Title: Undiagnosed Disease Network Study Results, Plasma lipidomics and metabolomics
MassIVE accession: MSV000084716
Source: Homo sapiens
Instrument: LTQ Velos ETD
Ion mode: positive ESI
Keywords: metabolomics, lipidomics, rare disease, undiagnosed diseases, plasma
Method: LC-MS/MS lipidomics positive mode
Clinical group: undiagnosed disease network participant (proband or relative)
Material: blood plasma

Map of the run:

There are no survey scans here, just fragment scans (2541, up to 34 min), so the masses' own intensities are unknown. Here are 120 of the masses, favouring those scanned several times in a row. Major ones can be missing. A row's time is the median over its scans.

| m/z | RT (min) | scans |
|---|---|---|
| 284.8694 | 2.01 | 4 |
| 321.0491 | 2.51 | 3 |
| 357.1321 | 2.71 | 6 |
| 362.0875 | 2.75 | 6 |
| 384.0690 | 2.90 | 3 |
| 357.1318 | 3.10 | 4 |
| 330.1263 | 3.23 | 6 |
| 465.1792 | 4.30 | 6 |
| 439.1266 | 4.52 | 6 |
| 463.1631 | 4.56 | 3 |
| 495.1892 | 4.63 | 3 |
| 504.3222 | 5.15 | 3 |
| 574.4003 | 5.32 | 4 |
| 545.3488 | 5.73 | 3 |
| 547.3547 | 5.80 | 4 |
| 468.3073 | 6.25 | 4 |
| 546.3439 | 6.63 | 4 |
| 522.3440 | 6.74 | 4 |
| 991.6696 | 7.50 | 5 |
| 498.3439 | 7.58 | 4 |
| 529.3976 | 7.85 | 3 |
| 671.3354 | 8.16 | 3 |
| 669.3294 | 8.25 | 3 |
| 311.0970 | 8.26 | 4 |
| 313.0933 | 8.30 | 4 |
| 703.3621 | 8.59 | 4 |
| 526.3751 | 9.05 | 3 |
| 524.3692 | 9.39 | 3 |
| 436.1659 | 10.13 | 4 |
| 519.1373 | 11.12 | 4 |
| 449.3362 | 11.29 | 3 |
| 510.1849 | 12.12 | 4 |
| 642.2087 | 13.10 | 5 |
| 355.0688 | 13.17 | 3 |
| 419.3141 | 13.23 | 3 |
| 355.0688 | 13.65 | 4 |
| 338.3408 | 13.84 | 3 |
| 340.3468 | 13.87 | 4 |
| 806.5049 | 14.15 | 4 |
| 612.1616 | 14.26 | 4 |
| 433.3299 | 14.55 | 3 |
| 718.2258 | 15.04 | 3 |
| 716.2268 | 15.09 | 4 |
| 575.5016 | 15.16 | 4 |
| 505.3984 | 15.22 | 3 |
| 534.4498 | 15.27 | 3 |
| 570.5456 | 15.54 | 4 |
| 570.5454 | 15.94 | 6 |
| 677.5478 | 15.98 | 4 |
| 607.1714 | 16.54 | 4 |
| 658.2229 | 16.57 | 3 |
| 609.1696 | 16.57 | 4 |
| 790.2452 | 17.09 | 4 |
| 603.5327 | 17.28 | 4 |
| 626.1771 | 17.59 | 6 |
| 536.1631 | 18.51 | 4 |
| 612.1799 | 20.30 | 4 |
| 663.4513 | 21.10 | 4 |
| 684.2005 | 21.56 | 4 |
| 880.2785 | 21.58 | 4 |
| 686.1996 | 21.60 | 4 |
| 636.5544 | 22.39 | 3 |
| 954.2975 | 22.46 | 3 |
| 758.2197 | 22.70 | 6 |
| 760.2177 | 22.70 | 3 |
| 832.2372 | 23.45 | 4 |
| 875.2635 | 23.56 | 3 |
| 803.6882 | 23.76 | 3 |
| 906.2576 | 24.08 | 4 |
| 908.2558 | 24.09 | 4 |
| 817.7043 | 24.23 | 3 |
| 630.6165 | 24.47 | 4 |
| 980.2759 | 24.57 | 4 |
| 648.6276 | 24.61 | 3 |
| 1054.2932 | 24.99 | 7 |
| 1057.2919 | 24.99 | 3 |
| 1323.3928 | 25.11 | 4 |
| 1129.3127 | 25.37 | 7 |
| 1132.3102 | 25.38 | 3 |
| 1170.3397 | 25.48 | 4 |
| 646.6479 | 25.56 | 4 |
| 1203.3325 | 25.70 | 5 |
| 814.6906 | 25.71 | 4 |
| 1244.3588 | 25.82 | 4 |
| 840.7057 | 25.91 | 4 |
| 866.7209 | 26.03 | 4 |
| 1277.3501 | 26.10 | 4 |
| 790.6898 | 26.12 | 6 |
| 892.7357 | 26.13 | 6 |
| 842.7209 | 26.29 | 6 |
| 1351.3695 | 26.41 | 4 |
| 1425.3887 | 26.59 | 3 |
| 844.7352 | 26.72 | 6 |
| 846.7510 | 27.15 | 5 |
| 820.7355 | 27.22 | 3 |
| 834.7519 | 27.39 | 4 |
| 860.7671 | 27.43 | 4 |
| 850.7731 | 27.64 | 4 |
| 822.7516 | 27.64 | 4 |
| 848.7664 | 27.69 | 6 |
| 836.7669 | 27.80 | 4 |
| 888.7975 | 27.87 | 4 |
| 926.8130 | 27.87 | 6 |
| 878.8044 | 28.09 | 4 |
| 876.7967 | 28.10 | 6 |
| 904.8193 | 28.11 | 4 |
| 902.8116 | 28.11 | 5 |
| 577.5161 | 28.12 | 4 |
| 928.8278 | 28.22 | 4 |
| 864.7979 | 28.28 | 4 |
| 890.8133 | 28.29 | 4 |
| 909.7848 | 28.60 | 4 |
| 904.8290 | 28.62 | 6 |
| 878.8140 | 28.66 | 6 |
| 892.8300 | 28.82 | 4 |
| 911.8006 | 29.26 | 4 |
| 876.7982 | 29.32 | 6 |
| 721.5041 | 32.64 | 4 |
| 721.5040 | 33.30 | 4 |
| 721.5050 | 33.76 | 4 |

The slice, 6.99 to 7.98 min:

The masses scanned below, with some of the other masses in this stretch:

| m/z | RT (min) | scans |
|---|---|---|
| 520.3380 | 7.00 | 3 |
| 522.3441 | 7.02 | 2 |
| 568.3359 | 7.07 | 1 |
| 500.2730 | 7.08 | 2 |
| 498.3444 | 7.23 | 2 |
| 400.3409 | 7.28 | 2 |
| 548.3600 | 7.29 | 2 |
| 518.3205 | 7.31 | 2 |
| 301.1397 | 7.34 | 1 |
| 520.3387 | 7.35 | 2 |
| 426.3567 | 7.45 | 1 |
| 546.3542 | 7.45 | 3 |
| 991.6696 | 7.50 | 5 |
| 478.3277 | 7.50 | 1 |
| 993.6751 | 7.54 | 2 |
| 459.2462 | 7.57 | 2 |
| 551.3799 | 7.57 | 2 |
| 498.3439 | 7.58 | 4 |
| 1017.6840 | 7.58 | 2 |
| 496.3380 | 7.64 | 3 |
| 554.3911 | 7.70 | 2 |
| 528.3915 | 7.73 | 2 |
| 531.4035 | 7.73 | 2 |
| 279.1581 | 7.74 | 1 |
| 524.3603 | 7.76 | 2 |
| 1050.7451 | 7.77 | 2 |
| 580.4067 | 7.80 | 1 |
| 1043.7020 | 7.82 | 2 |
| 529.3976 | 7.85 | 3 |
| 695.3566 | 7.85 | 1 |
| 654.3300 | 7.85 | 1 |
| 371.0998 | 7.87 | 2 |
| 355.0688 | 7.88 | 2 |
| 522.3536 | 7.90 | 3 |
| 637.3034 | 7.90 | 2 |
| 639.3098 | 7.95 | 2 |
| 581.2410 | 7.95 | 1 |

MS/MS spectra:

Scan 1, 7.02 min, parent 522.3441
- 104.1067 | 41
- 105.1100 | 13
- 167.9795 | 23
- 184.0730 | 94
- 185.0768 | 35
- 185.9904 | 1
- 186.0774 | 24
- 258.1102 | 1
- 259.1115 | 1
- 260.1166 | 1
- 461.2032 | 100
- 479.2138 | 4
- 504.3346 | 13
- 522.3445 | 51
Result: Neutral losses: H2O to 504.3346. Low-mass fragments fit 104.1067 C5H14NO+.

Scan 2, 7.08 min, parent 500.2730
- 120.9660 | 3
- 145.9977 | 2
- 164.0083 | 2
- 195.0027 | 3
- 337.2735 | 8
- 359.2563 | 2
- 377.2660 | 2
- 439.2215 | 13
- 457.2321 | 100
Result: A weak lead: LPE 18:2, C23H44NO7P, [M+Na]+. Confidence 0.53.
Peak assignments: 457.2321: C21H39NaO7P+ loss of C2H5N; 439.2215: C21H37NaO6P+ loss of C2H7NO; 337.2735: C21H37O3+

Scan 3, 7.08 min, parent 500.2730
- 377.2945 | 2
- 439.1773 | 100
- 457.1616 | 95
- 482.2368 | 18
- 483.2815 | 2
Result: Ion formula C23H44NNaO7P+; adduct and structure open. A better scan would help confirm this. Some main peaks are unassigned, so the spectrum may be mixed.

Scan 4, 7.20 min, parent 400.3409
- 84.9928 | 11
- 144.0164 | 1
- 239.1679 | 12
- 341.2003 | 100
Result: Ion formula C23H46NO4+; adduct and structure open. A better scan would help confirm this. Some main peaks are unassigned, so the spectrum may be mixed.

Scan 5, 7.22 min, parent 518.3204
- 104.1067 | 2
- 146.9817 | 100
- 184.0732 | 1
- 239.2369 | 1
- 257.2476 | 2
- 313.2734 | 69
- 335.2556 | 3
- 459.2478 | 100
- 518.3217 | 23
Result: A weak lead: LPC 16:0, C24H50NO7P, [M+Na]+. Confidence 0.64.
Peak assignments: 518.3217: precursor; 459.2478: C21H41NaO7P+ loss of C3H9N; 313.2734: C19H37O3+; 146.9817: C2H5NaO4P+

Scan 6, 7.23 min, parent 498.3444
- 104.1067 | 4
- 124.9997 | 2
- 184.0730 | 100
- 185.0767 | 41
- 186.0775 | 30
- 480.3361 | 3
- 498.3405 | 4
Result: Tentative composition C24H51NO7P+. Confidence 0.87. Class: Glycerophospholipids. The selected precursor is its M+2 isotope peak.

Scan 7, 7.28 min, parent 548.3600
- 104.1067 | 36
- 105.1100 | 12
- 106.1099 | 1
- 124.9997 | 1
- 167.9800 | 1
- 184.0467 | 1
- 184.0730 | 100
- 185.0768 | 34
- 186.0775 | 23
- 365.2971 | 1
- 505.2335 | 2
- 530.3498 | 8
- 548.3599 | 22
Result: A weak lead: LPC 20:3, C28H52NO7P, [M+H]+. The selected precursor is its M+2 isotope peak. Confidence 0.63.

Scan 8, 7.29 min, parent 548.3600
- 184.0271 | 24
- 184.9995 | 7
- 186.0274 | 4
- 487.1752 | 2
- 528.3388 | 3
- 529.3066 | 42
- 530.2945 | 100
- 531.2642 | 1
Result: Tentative composition C28H53NO7P+. The selected precursor is its M+2 isotope peak.

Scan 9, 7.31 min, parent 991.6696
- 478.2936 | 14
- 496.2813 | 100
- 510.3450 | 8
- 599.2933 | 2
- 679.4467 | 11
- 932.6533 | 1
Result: Tentative composition C48H101N2O14P2+. A better scan would help confirm this. Confidence 0.76.
Peak assignments: 510.3450: C25H54NO5P2+; 496.2813: C26H43NO6P+

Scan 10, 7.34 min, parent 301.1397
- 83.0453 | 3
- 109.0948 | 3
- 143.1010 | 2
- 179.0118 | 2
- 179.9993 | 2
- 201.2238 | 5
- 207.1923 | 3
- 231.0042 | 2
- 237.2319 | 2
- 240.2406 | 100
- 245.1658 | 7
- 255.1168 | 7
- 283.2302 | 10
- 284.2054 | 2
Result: Ion formula C16H22NaO4+; adduct and structure open. Another ion of the same compound would help confirm this.

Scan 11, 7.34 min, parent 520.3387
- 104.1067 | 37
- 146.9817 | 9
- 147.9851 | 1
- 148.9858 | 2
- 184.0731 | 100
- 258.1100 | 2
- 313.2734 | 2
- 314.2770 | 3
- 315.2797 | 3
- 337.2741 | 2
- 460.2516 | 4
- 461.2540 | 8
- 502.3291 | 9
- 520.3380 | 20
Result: A weak lead: LPC 18:2, C26H50NO7P, [M+H]+. Confidence 0.53.
Peak assignments: 520.3380: precursor; 502.3291: C26H49NO6P+ loss of H2O; 184.0731: C5H15NO4P+; 104.1067: C5H14NO+

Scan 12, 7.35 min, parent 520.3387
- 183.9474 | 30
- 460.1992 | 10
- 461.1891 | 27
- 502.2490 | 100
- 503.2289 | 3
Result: Ion formula C26H51NO7P+; adduct and structure open. A better scan would help confirm this. Some main peaks are unassigned, so the spectrum may be mixed.

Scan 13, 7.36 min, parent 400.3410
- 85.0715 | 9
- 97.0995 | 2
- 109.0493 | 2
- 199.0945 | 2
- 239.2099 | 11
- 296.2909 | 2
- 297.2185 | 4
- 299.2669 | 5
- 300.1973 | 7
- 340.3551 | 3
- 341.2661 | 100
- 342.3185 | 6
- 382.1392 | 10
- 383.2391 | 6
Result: Ion formula C23H46NO4+; adduct and structure open.

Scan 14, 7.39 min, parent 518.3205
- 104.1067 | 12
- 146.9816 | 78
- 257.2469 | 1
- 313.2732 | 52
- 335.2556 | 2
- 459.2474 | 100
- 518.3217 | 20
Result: A weak lead: LPC 16:0, C24H50NO7P, [M+Na]+. Confidence 0.64.
Peak assignments: 518.3217: precursor; 459.2474: C21H41NaO7P+ loss of C3H9N; 313.2732: C19H37O3+; 146.9816: C2H5NaO4P+; 104.1067: C5H14NO+

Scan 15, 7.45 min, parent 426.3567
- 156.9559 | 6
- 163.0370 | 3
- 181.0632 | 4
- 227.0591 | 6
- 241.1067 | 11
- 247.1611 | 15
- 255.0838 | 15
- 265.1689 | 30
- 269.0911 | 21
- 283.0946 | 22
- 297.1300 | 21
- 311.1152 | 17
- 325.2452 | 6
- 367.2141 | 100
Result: Tentative composition C25H48NO4+. A better scan would help confirm this. Some main peaks are unassigned, so the spectrum may be mixed.

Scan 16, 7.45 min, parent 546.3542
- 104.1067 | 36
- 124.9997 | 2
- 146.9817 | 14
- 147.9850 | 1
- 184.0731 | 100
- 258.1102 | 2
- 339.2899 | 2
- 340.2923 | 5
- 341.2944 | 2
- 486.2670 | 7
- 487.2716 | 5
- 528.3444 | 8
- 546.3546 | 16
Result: Probably LPC 20:3, C28H52NO7P, as [M+H]+. Confidence 0.71.
Peak assignments: 546.3546: precursor; 528.3444: C28H51NO6P+ loss of H2O; 184.0731: C5H15NO4P+; 104.1067: C5H14NO+

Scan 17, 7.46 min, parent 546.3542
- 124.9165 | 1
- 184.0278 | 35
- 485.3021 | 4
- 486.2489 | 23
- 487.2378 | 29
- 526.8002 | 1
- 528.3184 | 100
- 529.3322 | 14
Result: Ion formula C28H53NO7P+; adduct and structure open. Confidence 0.98. Class: Glycerophospholipids. A better scan would help confirm this.
Peak assignments: 528.3184: C28H49O7P+•; 184.0278: C8H9O3P+•

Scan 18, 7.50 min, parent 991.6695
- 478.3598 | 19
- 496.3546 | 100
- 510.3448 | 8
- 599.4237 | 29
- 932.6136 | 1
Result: Ion formula C48H101N2O14P2+; adduct and structure open. A better scan would help confirm this. Confidence 0.96.
Peak assignments: 496.3546: C28H51NO4P+

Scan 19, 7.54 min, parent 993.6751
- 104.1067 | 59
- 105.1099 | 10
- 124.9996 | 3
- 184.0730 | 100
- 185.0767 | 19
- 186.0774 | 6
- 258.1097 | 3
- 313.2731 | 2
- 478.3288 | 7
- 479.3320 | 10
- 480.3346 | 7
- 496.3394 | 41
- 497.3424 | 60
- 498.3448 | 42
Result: Tentative composition C48H101N2O14P2+. The selected precursor is its M+2 isotope peak. Confidence 0.85.

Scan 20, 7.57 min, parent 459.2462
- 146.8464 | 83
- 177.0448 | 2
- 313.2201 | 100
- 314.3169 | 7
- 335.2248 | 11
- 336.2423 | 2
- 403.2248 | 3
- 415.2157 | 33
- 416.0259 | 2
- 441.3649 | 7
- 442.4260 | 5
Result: Tentative composition C21H41NaO7P+. A better scan would help confirm this.

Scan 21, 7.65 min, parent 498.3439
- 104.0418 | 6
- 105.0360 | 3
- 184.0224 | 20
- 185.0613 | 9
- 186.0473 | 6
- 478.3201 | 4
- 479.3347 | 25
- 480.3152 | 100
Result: Tentative composition C24H51NO7P+. The selected precursor is its M+2 isotope peak.

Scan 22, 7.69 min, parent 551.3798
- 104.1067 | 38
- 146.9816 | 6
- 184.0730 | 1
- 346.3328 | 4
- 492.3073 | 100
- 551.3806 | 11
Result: Neutral losses: C3H9N to 492.3073. Low-mass fragments fit 104.1067 C5H14NO+.

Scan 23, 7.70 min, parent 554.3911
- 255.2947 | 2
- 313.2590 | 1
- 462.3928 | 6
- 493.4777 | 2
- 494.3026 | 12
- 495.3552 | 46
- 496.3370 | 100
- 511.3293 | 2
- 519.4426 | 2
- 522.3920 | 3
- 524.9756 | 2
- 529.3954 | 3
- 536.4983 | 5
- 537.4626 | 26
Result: Tentative composition C26H57N3O7P+. A better scan would help confirm this.

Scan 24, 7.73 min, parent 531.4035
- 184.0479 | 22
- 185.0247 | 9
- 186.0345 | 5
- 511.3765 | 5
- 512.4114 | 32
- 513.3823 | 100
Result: Tentative composition C33H55O5+. A better scan would help confirm this. Some main peaks are unassigned, so the spectrum may be mixed.

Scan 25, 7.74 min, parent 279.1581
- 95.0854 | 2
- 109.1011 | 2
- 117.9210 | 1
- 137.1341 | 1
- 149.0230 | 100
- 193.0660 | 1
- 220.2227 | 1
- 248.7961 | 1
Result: [M+H]+ of C16H22O4; a weak lead is Dibutyl phthalate, CCCCOC(=O)c1ccccc1C(=O)OCCCC or something close to it. Confidence 0.52. Class: Benzene and substituted derivatives.
Peak assignments: 149.0230: C8H5O3+

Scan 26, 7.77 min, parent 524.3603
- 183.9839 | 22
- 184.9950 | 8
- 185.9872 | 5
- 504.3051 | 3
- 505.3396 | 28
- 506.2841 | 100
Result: Ion formula C26H53NO7P+; adduct and structure open. The selected precursor is its M+2 isotope peak.

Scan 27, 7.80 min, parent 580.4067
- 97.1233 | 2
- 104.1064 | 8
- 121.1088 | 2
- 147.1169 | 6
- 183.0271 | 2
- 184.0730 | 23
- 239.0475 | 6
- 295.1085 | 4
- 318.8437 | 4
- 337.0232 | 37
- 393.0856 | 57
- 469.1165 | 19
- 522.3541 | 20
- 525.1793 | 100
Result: Tentative composition C28H59N3O7P+. A better scan would help confirm this. Some main peaks are unassigned, so the spectrum may be mixed.

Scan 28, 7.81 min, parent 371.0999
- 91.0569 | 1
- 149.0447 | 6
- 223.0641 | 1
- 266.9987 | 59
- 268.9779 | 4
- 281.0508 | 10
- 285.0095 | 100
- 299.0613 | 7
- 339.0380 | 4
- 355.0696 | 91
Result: Likely siloxane background ion. A better scan would help confirm this. Confidence 0.93.

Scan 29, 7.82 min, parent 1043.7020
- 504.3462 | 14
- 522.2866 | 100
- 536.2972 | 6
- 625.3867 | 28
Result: Tentative composition C52H105N2O14P2+. A better scan would help confirm this. Some main peaks are unassigned, so the spectrum may be mixed.

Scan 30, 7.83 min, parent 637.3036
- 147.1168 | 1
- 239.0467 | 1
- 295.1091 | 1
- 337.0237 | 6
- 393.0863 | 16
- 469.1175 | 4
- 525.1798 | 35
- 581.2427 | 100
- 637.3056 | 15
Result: Tentative composition C33H51O8P2+. Another ion of the same compound would help confirm this. Confidence 0.69.
Peak assignments: 637.3056: precursor; 581.2427: C29H43O8P2+ loss of C4H8; 525.1798: C25H35O8P2+; 393.0863: C15H23O8P2+; 337.0237: C11H15O8P2+

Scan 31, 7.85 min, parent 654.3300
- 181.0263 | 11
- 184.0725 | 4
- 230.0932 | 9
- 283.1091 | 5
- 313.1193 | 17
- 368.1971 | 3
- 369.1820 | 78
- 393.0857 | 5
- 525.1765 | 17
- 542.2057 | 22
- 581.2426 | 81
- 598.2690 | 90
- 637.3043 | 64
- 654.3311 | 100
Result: Tentative composition C33H54NO8P2+. A better scan would help confirm this. Confidence 0.72.
Peak assignments: 654.3311: precursor; 637.3043: C33H51O8P2+ loss of NH3; 598.2690: C29H46NO8P2+ loss of C4H8; 581.2426: C29H43O8P2+ loss of C4H11N; 542.2057: C25H38NO8P2+; 393.0857: C15H23O8P2+; 369.1820: C19H30O5P+; 313.1193: C15H22O5P+; 283.1091: C14H20O4P+; 230.0932: C10H17NO3P+; 181.0263: C5H10O5P+

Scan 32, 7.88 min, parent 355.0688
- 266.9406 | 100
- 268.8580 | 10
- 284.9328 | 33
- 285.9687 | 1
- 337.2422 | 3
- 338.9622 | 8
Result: Likely siloxane background ion. A better scan would help confirm this. Confidence 0.93.

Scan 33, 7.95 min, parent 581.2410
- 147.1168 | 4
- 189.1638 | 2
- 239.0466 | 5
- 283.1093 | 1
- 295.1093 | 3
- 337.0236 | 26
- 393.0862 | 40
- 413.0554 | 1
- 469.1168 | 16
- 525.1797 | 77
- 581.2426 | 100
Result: Neutral losses: C4H8 to 525.1797. Low-mass fragments fit 147.1168 C11H15+. Formula candidates: C29H43O8P2+ 0.29.

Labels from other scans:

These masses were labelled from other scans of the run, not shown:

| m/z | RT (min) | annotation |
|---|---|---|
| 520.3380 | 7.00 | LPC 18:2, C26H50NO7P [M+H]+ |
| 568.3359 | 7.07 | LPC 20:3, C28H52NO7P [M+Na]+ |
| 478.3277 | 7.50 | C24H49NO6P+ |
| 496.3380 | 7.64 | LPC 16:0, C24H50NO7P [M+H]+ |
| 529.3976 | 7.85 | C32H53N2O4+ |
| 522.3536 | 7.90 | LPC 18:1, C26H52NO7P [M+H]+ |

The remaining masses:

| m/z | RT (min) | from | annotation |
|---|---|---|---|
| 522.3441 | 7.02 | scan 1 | unlabelled |
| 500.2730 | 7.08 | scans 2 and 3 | tentatively LPE 18:2, C23H44NO7P [M+Na]+ |
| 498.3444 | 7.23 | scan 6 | perhaps an isotope peak of C24H51NO7P+ |
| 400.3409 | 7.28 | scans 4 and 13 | probably C23H46NO4+ (the spectrum may be mixed) |
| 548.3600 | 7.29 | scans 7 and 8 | perhaps an isotope peak of C28H53NO7P+ |
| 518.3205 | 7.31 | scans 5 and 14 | tentatively LPC 16:0, C24H50NO7P [M+Na]+ |
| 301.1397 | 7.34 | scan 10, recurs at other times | probably C16H22NaO4+ (perhaps background, or a peak's tail) |
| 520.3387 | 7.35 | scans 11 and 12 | tentatively LPC 18:2, C26H50NO7P [M+H]+ |
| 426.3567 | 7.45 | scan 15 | tentatively C25H48NO4+ (the spectrum may be mixed) |
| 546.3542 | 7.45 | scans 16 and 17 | likely LPC 20:3, C28H52NO7P [M+H]+ |
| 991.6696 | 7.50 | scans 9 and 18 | tentatively C48H101N2O14P2+ |
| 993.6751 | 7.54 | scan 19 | perhaps an isotope peak of C48H101N2O14P2+ |
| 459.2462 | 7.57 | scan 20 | tentatively C21H41NaO7P+ |
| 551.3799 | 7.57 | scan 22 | unlabelled |
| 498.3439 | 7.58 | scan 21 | perhaps an isotope peak of C24H51NO7P+ |
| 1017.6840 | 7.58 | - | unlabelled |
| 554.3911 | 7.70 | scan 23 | tentatively C26H57N3O7P+ |
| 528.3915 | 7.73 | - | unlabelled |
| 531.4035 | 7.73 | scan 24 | tentatively C33H55O5+ (the spectrum may be mixed) |
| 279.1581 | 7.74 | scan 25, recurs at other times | tentatively Dibutyl phthalate or an isomer, C16H22O4 [M+H]+, usually a lab contaminant (perhaps background, or a peak's tail) |
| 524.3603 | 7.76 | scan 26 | perhaps an isotope peak of C26H53NO7P+ |
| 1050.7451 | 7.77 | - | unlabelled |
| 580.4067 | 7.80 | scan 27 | tentatively C28H59N3O7P+ (the spectrum may be mixed) |
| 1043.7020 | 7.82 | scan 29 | tentatively C52H105N2O14P2+ (the spectrum may be mixed) |
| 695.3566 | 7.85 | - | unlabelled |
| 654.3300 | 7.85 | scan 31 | tentatively C33H54NO8P2+ |
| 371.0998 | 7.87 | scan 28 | probably a siloxane background ion |
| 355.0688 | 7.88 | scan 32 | probably a siloxane background ion |
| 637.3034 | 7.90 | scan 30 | tentatively C33H51O8P2+ |
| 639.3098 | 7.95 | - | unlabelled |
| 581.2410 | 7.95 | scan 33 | unlabelled |